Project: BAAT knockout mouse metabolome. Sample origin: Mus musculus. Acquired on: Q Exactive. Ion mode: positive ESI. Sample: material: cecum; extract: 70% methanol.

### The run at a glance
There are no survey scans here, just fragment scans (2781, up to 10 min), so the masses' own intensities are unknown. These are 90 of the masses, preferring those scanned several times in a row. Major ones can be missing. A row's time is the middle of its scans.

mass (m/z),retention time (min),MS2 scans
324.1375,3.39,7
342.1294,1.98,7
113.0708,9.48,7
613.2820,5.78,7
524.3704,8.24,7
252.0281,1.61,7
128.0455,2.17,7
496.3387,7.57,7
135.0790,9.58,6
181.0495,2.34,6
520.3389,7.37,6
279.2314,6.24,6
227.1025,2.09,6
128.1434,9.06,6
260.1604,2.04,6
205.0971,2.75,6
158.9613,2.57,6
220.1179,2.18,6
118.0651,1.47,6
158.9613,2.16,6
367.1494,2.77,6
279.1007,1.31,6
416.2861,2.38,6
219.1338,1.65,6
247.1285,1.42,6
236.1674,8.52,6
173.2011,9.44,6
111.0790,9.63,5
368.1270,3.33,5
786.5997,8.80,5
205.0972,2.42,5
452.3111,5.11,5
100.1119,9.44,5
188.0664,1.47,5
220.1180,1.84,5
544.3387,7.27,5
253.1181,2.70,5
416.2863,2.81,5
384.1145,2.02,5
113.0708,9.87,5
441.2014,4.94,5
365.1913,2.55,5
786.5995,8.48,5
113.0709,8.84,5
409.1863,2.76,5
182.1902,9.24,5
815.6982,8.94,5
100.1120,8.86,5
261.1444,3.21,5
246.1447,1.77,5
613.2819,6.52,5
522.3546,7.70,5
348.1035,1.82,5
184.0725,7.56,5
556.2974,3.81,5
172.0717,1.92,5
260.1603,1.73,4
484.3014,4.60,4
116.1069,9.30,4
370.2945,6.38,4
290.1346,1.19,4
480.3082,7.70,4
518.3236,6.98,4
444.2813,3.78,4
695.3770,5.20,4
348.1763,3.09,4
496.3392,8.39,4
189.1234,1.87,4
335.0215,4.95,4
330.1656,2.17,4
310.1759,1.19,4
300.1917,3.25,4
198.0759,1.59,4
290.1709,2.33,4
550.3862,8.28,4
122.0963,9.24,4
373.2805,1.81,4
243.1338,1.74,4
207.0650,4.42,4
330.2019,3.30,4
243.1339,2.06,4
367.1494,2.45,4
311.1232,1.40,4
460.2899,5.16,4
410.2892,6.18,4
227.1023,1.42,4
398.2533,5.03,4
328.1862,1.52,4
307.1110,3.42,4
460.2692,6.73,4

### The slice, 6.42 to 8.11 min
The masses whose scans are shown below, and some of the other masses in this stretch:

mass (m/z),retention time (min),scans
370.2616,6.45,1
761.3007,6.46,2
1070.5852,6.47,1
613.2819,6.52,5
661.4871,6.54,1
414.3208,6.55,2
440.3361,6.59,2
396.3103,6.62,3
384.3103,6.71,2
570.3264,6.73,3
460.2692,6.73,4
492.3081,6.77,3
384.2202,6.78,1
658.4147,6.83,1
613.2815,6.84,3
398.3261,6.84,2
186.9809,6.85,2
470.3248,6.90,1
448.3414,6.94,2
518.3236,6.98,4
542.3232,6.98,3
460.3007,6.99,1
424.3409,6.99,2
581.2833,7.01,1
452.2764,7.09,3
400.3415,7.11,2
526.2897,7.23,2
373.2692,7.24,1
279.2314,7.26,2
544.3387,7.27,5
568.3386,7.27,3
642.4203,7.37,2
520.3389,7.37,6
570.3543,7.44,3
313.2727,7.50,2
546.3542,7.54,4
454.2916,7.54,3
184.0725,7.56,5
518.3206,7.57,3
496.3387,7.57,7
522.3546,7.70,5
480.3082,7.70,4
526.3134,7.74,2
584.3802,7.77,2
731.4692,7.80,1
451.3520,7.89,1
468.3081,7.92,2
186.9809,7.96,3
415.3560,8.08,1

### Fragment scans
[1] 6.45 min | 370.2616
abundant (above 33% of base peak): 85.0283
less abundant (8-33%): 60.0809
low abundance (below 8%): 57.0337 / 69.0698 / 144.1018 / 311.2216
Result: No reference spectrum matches. Tentative formulas, best first: C19H37N3O2P+ 0.08. Fragments with one fitting formula: 85.0283 C4H5O2+, 60.0809 C3H10N+. Commonly read as 85.0283 (the acylcarnitine marker), though other structures fit.

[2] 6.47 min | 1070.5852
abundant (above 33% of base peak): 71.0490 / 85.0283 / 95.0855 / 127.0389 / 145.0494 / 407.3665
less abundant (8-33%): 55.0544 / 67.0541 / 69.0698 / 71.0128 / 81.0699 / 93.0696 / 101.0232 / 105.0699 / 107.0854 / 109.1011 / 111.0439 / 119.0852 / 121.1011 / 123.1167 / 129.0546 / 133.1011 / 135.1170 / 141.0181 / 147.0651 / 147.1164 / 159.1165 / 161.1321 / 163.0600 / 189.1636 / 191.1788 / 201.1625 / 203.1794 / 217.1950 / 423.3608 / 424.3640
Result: C54H88NO20+; most likely C54H84O20 as [M+NH4]+. No structure assigned. Class: Prenol lipids.
Peak assignments: 55.0544: C4H7+ | 67.0541: C5H7+ | 69.0698: C5H9+ | 71.0128: C3H3O2+ | 71.0490: C4H7O+ | 81.0699: C6H9+ | 85.0283: C4H5O2+ | 93.0696: C7H9+ | 95.0855: C7H11+ | 101.0232: C4H5O3+ | 105.0699: C8H9+ | 107.0854: C8H11+ | 109.1011: C8H13+ | 111.0439: C6H7O2+ | 119.0852: C9H11+ | 121.1011: C9H13+ | 123.1167: C9H15+ | 127.0389: C6H7O3+ | 129.0546: C6H9O3+ | 133.1011: C10H13+ | 135.1170: C10H15+ | 141.0181: C6H5O4+ | 145.0494: C6H9O4+ | 147.0651: C6H11O4+ | 147.1164: C11H15+ | 159.1165: C12H15+ | 161.1321: C12H17+ | 163.0600: C6H11O5+ | 189.1636: C14H21+ | 191.1788: C14H23+ | 203.1794: C15H23+ | 217.1950: C16H25+ | 407.3665: C30H47+ | 423.3608: C30H47O+

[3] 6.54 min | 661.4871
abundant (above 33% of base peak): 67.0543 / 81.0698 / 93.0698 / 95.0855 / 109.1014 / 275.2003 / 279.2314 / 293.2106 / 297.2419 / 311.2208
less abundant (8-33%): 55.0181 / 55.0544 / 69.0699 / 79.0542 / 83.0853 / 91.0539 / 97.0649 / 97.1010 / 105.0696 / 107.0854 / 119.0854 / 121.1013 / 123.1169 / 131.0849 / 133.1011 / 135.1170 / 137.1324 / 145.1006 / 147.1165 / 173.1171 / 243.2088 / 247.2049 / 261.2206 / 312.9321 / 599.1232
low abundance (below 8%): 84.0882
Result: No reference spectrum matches. Tentative formulas, best first: C36H69O10+ 0.81. The first would be C36H68O10 as [M+H]+. Under C36H69O10+: assigned ions: 311.2208 C18H31O4+, 297.2419 C18H33O3+, 293.2106 C18H29O3+, 279.2314 C18H31O2+, 275.2003 C18H27O2+, 261.2206 C18H29O+, 247.2049 C17H27O+, 173.1171 C9H17O3+, 147.1165 C11H15+, 145.1006 C11H13+, 137.1324 C10H17+, 135.1170 C10H15+, 133.1011 C10H13+, 131.0849 C10H11+, 123.1169 C9H15+, 121.1013 C9H13+, 119.0854 C9H11+, 109.1014 C8H13+, 107.0854 C8H11+, 105.0696 C8H9+, 97.1010 C7H13+, 97.0649 C6H9O+, 95.0855 C7H11+, 93.0698 C7H9+, 91.0539 C7H7+, 83.0853 C6H11+, 81.0698 C6H9+, 79.0542 C6H7+, 69.0699 C5H9+, 67.0543 C5H7+, 55.0544 C4H7+, 55.0181 C3H3O+.

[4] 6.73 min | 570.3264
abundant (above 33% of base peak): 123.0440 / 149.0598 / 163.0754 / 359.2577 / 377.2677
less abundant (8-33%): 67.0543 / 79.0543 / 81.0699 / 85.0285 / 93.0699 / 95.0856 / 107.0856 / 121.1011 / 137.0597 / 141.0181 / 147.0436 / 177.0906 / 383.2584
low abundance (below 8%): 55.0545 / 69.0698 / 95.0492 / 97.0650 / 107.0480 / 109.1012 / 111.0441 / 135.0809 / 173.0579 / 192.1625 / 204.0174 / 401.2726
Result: C29H48NO10+; most likely C29H44O10 as [M+NH4]+. No structure assigned.
Peak assignments: 55.0545: C4H7+ | 67.0543: C5H7+ | 69.0698: C5H9+ | 79.0543: C6H7+ | 81.0699: C6H9+ | 85.0285: C4H5O2+ | 93.0699: C7H9+ | 95.0492: C6H7O+ | 95.0856: C7H11+ | 97.0650: C6H9O+ | 107.0856: C8H11+ | 109.1012: C8H13+ | 111.0441: C6H7O2+ | 121.1011: C9H13+ | 123.0440: C7H7O2+ | 135.0809: C9H11O+ | 137.0597: C8H9O2+ | 141.0181: C6H5O4+ | 147.0436: C9H7O2+ | 149.0598: C9H9O2+ | 163.0754: C10H11O2+ | 177.0906: C11H13O2+ | 359.2577: C23H35O3+ | 377.2677: C23H37O4+

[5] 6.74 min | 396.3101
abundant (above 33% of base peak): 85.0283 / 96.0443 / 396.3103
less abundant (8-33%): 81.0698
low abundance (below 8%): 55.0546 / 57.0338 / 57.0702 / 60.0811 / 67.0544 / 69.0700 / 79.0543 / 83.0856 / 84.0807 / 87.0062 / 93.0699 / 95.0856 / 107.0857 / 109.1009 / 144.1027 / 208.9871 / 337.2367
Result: Level 3: CAR 16:2 | C23H41NO4 | [M+H]+. Double-bond position and branching are not determined.
Peak assignments: 55.0546: C4H7+ | 57.0338: C3H5O+ | 60.0811: C3H10N+ | 67.0544: C5H7+ | 69.0700: C5H9+ | 81.0698: C6H9+ | 83.0856: C6H11+ | 85.0283: C4H5O2+ | 95.0856: C7H11+ | 96.0443: C5H6NO+ | 337.2367: C20H33O4+ | 396.3103: C23H42NO4+ (precursor)

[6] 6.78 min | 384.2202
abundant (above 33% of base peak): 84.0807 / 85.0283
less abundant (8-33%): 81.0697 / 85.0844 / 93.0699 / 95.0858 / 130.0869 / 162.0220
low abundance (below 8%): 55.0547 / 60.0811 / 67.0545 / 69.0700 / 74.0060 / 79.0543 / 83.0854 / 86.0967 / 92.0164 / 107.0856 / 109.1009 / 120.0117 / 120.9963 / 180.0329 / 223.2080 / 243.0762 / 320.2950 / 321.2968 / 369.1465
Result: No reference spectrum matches. Tentative formulas, best first: C20H34NO4S+ 0.79. Under C20H34NO4S+: fragments: 180.0329 C5H10NO4S+, 162.0220 C5H8NO3S+, 130.0869 C6H12NO2+, 120.9963 C3H5O3S+, 120.0117 C3H6NO2S+, 109.1009 C8H13+, 95.0858 C7H11+, 93.0699 C7H9+, 86.0967 C5H12N+, 85.0283 C4H5O2+, 84.0807 C5H10N+, 81.0697 C6H9+, 79.0543 C6H7+, 74.0060 C2H4NS+, 69.0700 C5H9+, 67.0545 C5H7+, 60.0811 C3H10N+.

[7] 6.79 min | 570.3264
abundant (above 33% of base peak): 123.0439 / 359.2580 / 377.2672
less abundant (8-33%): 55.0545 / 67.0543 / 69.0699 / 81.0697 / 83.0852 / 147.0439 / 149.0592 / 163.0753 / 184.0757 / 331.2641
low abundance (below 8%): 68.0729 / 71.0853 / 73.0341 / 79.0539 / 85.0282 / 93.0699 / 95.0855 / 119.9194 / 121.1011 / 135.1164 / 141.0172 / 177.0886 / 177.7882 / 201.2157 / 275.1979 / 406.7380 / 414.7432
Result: C29H48NO10+; most likely C29H44O10 as [M+NH4]+. No structure assigned.
Peak assignments: 55.0545: C4H7+ | 67.0543: C5H7+ | 69.0699: C5H9+ | 71.0853: C5H11+ | 79.0539: C6H7+ | 81.0697: C6H9+ | 83.0852: C6H11+ | 85.0282: C4H5O2+ | 93.0699: C7H9+ | 95.0855: C7H11+ | 121.1011: C9H13+ | 123.0439: C7H7O2+ | 135.1164: C10H15+ | 141.0172: C6H5O4+ | 147.0439: C9H7O2+ | 149.0592: C9H9O2+ | 163.0753: C10H11O2+ | 184.0757: C12H10NO+ | 331.2641: C22H35O2+ | 359.2580: C23H35O3+ | 377.2672: C23H37O4+

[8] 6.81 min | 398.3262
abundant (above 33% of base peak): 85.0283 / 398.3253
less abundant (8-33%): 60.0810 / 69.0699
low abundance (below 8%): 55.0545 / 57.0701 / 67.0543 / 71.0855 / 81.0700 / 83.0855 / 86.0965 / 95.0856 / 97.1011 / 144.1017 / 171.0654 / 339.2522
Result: acylcarnitine; CAR 16:1; C23H43NO4; [M+H]+. The chain is known only by its carbons and double bonds.
Peak assignments: 55.0545: C4H7+ | 60.0810: C3H10N+ | 69.0699: C5H9+ | 81.0700: C6H9+ | 83.0855: C6H11+ | 85.0283: C4H5O2+ | 339.2522: C20H35O4+ | 398.3253: C23H44NO4+ (precursor)

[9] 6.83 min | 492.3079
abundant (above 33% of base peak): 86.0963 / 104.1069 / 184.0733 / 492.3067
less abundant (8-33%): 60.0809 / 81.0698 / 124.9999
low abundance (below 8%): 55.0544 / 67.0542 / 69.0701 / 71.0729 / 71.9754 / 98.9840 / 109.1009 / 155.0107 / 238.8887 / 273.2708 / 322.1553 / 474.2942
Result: lysophosphatidylcholine; LPC 16:2; C24H46NO7P; [M+H]+.
Peak assignments: 60.0809: C3H10N+ | 67.0542: C5H7+ | 69.0701: C5H9+ | 81.0698: C6H9+ | 86.0963: C5H12N+ | 98.9840: H4O4P+ | 104.1069: C5H14NO+ | 124.9999: C2H6O4P+ | 184.0733: C5H15NO4P+ | 492.3067: C24H47NO7P+ (precursor)

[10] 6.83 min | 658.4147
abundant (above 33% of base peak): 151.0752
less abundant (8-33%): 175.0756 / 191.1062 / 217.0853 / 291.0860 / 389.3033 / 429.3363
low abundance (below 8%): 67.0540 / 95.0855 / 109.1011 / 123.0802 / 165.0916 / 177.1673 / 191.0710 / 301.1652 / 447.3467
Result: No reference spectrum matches. Tentative formulas, best first: C34H60NO11+ 0.81. The first would be C34H56O11 as [M+NH4]+. Under C34H60NO11+: peaks explained: 447.3467 C28H47O4+, 429.3363 C28H45O3+, 389.3033 C25H41O3+, 291.0860 C15H15O6+, 217.0853 C13H13O3+, 191.1062 C12H15O2+, 175.0756 C11H11O2+, 165.0916 C10H13O2+, 151.0752 C9H11O2+, 123.0802 C8H11O+, 95.0855 C7H11+.

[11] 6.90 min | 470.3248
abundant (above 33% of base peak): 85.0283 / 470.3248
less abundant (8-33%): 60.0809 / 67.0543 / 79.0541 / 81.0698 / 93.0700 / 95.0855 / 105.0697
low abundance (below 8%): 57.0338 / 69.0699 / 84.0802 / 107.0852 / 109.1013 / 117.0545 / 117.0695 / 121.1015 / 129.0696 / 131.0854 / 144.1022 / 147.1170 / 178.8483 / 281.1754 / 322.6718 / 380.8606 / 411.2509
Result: A weak lead: CAR 22:7, C29H43NO4, [M+H]+.
Peak assignments: 57.0338: C3H5O+ | 60.0809: C3H10N+ | 67.0543: C5H7+ | 79.0541: C6H7+ | 81.0698: C6H9+ | 85.0283: C4H5O2+ | 93.0700: C7H9+ | 95.0855: C7H11+ | 105.0697: C8H9+ | 107.0852: C8H11+ | 109.1013: C8H13+ | 117.0695: C9H9+ | 121.1015: C9H13+ | 131.0854: C10H11+ | 144.1022: C7H14NO2+ | 147.1170: C11H15+ | 470.3248: C29H44NO4+ (precursor)

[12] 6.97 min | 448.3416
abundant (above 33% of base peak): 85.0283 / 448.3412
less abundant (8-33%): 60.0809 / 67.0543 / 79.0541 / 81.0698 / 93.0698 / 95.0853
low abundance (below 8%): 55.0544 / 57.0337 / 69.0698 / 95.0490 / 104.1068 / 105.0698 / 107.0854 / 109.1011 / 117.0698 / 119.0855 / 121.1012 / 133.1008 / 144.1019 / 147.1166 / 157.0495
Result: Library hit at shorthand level: CAR 20:4 | C27H45NO4 | [M+H]+. The chain is known only by its carbons and double bonds.
Peak assignments: 55.0544: C4H7+ | 57.0337: C3H5O+ | 60.0809: C3H10N+ | 67.0543: C5H7+ | 69.0698: C5H9+ | 79.0541: C6H7+ | 81.0698: C6H9+ | 85.0283: C4H5O2+ | 93.0698: C7H9+ | 95.0853: C7H11+ | 105.0698: C8H9+ | 107.0854: C8H11+ | 109.1011: C8H13+ | 117.0698: C9H9+ | 119.0855: C9H11+ | 121.1012: C9H13+ | 133.1008: C10H13+ | 144.1019: C7H14NO2+ | 147.1166: C11H15+ | 157.0495: C7H9O4+ | 448.3412: C27H46NO4+ (precursor)

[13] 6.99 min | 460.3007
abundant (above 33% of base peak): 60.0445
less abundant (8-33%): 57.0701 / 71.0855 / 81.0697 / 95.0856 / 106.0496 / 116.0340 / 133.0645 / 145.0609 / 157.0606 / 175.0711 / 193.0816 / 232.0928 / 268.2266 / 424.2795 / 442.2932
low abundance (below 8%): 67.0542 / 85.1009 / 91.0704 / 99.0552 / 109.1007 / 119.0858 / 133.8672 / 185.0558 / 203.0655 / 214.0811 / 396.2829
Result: [M+H]+ of C22H41N3O7; a weak lead is CCCCCCCCCCCCCC(=O)NCC(=O)NC(CO)C(=O)NC(CO)C(=O)O or something close to it.
Peak assignments: 57.0701: C4H9+ | 60.0445: C2H6NO+ | 67.0542: C5H7+ | 71.0855: C5H11+ | 81.0697: C6H9+ | 85.1009: C6H13+ | 95.0856: C7H11+ | 99.0552: C4H7N2O+ | 106.0496: C3H8NO3+ | 109.1007: C8H13+ | 116.0340: C4H6NO3+ | 119.0858: C9H11+ | 133.0645: C9H9O+ | 145.0609: C5H9N2O3+ | 157.0606: C6H9N2O3+ | 175.0711: C6H11N2O4+ | 185.0558: C7H9N2O4+ | 193.0816: C6H13N2O5+ | 203.0655: C7H11N2O5+ | 214.0811: C8H12N3O4+ | 232.0928: C8H14N3O5+ | 268.2266: C16H30NO2+ | 424.2795: C22H38N3O5+

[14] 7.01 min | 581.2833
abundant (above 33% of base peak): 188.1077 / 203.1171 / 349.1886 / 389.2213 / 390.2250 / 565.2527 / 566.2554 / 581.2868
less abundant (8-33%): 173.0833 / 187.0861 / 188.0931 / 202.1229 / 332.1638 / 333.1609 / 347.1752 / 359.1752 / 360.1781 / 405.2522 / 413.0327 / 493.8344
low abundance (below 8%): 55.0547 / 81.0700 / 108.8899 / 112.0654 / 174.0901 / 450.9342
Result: Best ion formula, uncertain: C28H48KNO7P+. What was isolated is the M+1 isotope of that ion.

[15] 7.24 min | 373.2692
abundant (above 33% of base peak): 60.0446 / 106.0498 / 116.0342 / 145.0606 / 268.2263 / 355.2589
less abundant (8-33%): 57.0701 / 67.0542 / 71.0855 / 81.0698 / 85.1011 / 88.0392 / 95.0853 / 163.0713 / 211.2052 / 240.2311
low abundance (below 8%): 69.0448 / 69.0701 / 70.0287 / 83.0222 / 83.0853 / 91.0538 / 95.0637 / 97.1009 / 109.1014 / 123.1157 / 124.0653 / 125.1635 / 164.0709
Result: [M+H]+ of C19H36N2O5; a weak lead is CCCCCCCCCCCCCC(=O)NCC(=O)NC(CO)C(=O)O or something close to it. Class: Carboxylic acids and derivatives.
Peak assignments: 57.0701: C4H9+ | 60.0446: C2H6NO+ | 67.0542: C5H7+ | 69.0448: C3H5N2+ | 69.0701: C5H9+ | 70.0287: C3H4NO+ | 71.0855: C5H11+ | 81.0698: C6H9+ | 83.0853: C6H11+ | 85.1011: C6H13+ | 88.0392: C3H6NO2+ | 95.0853: C7H11+ | 97.1009: C7H13+ | 106.0498: C3H8NO3+ | 109.1014: C8H13+ | 116.0342: C4H6NO3+ | 145.0606: C5H9N2O3+ | 163.0713: C5H11N2O4+ | 164.0709: C9H10NO2+ | 211.2052: C14H27O+ | 240.2311: C15H30NO+ | 268.2263: C16H30NO2+ | 355.2589: C19H35N2O4+

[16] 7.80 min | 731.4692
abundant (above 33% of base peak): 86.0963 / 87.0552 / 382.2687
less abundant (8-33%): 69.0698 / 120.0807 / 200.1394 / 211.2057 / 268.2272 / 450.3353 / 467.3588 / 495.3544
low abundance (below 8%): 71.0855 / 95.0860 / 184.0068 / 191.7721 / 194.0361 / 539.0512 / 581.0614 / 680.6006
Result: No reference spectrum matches. Formula: undetermined. Fragments with one fitting formula: 120.0807 C8H10N+, 95.0860 C7H11+, 87.0552 C3H7N2O+, 86.0963 C5H12N+, 71.0855 C5H11+, 69.0698 C5H9+. Commonly read as 120.0807 (phenylalanine immonium), 86.0963 (leucine or isoleucine immonium), though other structures fit.

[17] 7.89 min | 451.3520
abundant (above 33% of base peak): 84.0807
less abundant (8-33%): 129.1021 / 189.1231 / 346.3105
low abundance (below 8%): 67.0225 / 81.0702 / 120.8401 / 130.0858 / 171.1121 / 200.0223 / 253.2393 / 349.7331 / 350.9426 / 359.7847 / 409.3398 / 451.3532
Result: C26H47N2O4+; most likely C26H46N2O4 as [M+H]+. No structure assigned. Class: Carboxylic acids and derivatives.
Peak assignments: 84.0807: C5H10N+ | 129.1021: C6H13N2O+ | 130.0858: C6H12NO2+ | 189.1231: C8H17N2O3+ | 346.3105: C23H40NO+ | 451.3532: C26H47N2O4+ (precursor)

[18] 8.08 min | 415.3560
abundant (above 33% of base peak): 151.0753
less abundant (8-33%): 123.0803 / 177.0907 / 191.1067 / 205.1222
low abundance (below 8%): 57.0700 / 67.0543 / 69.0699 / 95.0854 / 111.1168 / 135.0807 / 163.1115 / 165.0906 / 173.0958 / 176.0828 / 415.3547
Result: Best ion formula, uncertain: C28H47O2+. Class: Prenol lipids.
Peak assignments: 57.0700: C4H9+ | 95.0854: C7H11+ | 123.0803: C8H11O+ | 151.0753: C9H11O2+ | 177.0907: C11H13O2+ | 191.1067: C12H15O2+ | 205.1222: C13H17O2+ | 415.3547: C28H47O2+ (precursor)
Ranked candidates for C28H46O2 [M+H]+: CC(C)=CCCC(C)CCCC(C)CCCC1(C)CCc2cc(O)c(C)c(C)c2O1, p=28% | CC(C)=CCCC(C)CCCC(C)CCCC1(C)CCc2c(C)c(O)cc(C)c2O1, p=13% | something else, p=59%

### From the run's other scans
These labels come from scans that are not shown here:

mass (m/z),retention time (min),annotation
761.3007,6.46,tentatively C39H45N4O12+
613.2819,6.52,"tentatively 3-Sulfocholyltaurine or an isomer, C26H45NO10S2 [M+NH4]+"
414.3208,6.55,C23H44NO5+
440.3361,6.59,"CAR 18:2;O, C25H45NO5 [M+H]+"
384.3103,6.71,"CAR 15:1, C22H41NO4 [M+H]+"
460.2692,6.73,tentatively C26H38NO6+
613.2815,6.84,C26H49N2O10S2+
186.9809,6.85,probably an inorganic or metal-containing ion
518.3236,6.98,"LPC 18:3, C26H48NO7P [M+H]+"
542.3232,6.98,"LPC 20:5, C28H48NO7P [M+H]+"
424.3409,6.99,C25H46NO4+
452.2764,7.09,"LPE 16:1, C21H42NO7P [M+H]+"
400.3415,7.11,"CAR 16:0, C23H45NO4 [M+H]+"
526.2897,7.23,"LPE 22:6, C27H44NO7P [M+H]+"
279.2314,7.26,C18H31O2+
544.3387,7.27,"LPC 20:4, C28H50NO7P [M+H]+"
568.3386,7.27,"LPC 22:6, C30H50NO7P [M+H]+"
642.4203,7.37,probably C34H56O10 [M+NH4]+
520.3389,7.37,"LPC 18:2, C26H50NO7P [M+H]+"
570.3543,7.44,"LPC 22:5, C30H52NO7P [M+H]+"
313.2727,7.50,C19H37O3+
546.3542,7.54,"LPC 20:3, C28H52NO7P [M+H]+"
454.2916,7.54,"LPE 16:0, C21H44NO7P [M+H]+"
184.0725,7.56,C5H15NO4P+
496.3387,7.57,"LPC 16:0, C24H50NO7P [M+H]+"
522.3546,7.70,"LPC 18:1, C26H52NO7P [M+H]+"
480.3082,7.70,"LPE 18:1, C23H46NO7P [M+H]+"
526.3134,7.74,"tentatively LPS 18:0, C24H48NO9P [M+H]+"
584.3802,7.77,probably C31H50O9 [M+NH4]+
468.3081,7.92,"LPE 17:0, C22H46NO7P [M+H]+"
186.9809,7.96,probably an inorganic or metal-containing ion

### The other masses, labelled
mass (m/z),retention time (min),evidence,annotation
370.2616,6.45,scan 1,unknown
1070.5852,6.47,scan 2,probably C54H84O20 [M+NH4]+
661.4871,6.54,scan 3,unknown
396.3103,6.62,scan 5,"CAR 16:2, C23H41NO4 [M+H]+"
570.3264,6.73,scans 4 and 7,probably C29H44O10 [M+NH4]+
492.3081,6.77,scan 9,"LPC 16:2, C24H46NO7P [M+H]+"
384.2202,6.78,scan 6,unknown
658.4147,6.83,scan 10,unknown
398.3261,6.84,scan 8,"CAR 16:1, C23H43NO4 [M+H]+"
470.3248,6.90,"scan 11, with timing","tentatively CAR 22:7, C29H43NO4 [M+H]+, though it may just be [M+Na]+ of the molecule that gives 448.3414 (putatively CAR 20:4)"
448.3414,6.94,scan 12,"putatively CAR 20:4, C27H45NO4 [M+H]+"
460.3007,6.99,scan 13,"tentatively CCCCCCCCCCCCCC(=O)NCC(=O)NC(CO)C(=O)NC(CO)C(=O)O or an isomer, C22H41N3O7 [M+H]+"
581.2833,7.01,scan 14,perhaps an isotope peak of C28H48KNO7P+
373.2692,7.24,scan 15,"tentatively CCCCCCCCCCCCCC(=O)NCC(=O)NC(CO)C(=O)O or an isomer, C19H36N2O5 [M+H]+"
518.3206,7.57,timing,probably [M+Na]+ of the molecule that gives 496.3387 (LPC 16:0)
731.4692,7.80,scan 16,unknown
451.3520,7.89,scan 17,probably C26H46N2O4 [M+H]+
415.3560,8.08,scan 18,tentatively C28H47O2+

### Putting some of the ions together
- At 7.57 min, 2 masses probably come from one molecule, LPC 16:0 (C24H50NO7P): 496.3387 [M+H]+ and 518.3206 [M+Na]+.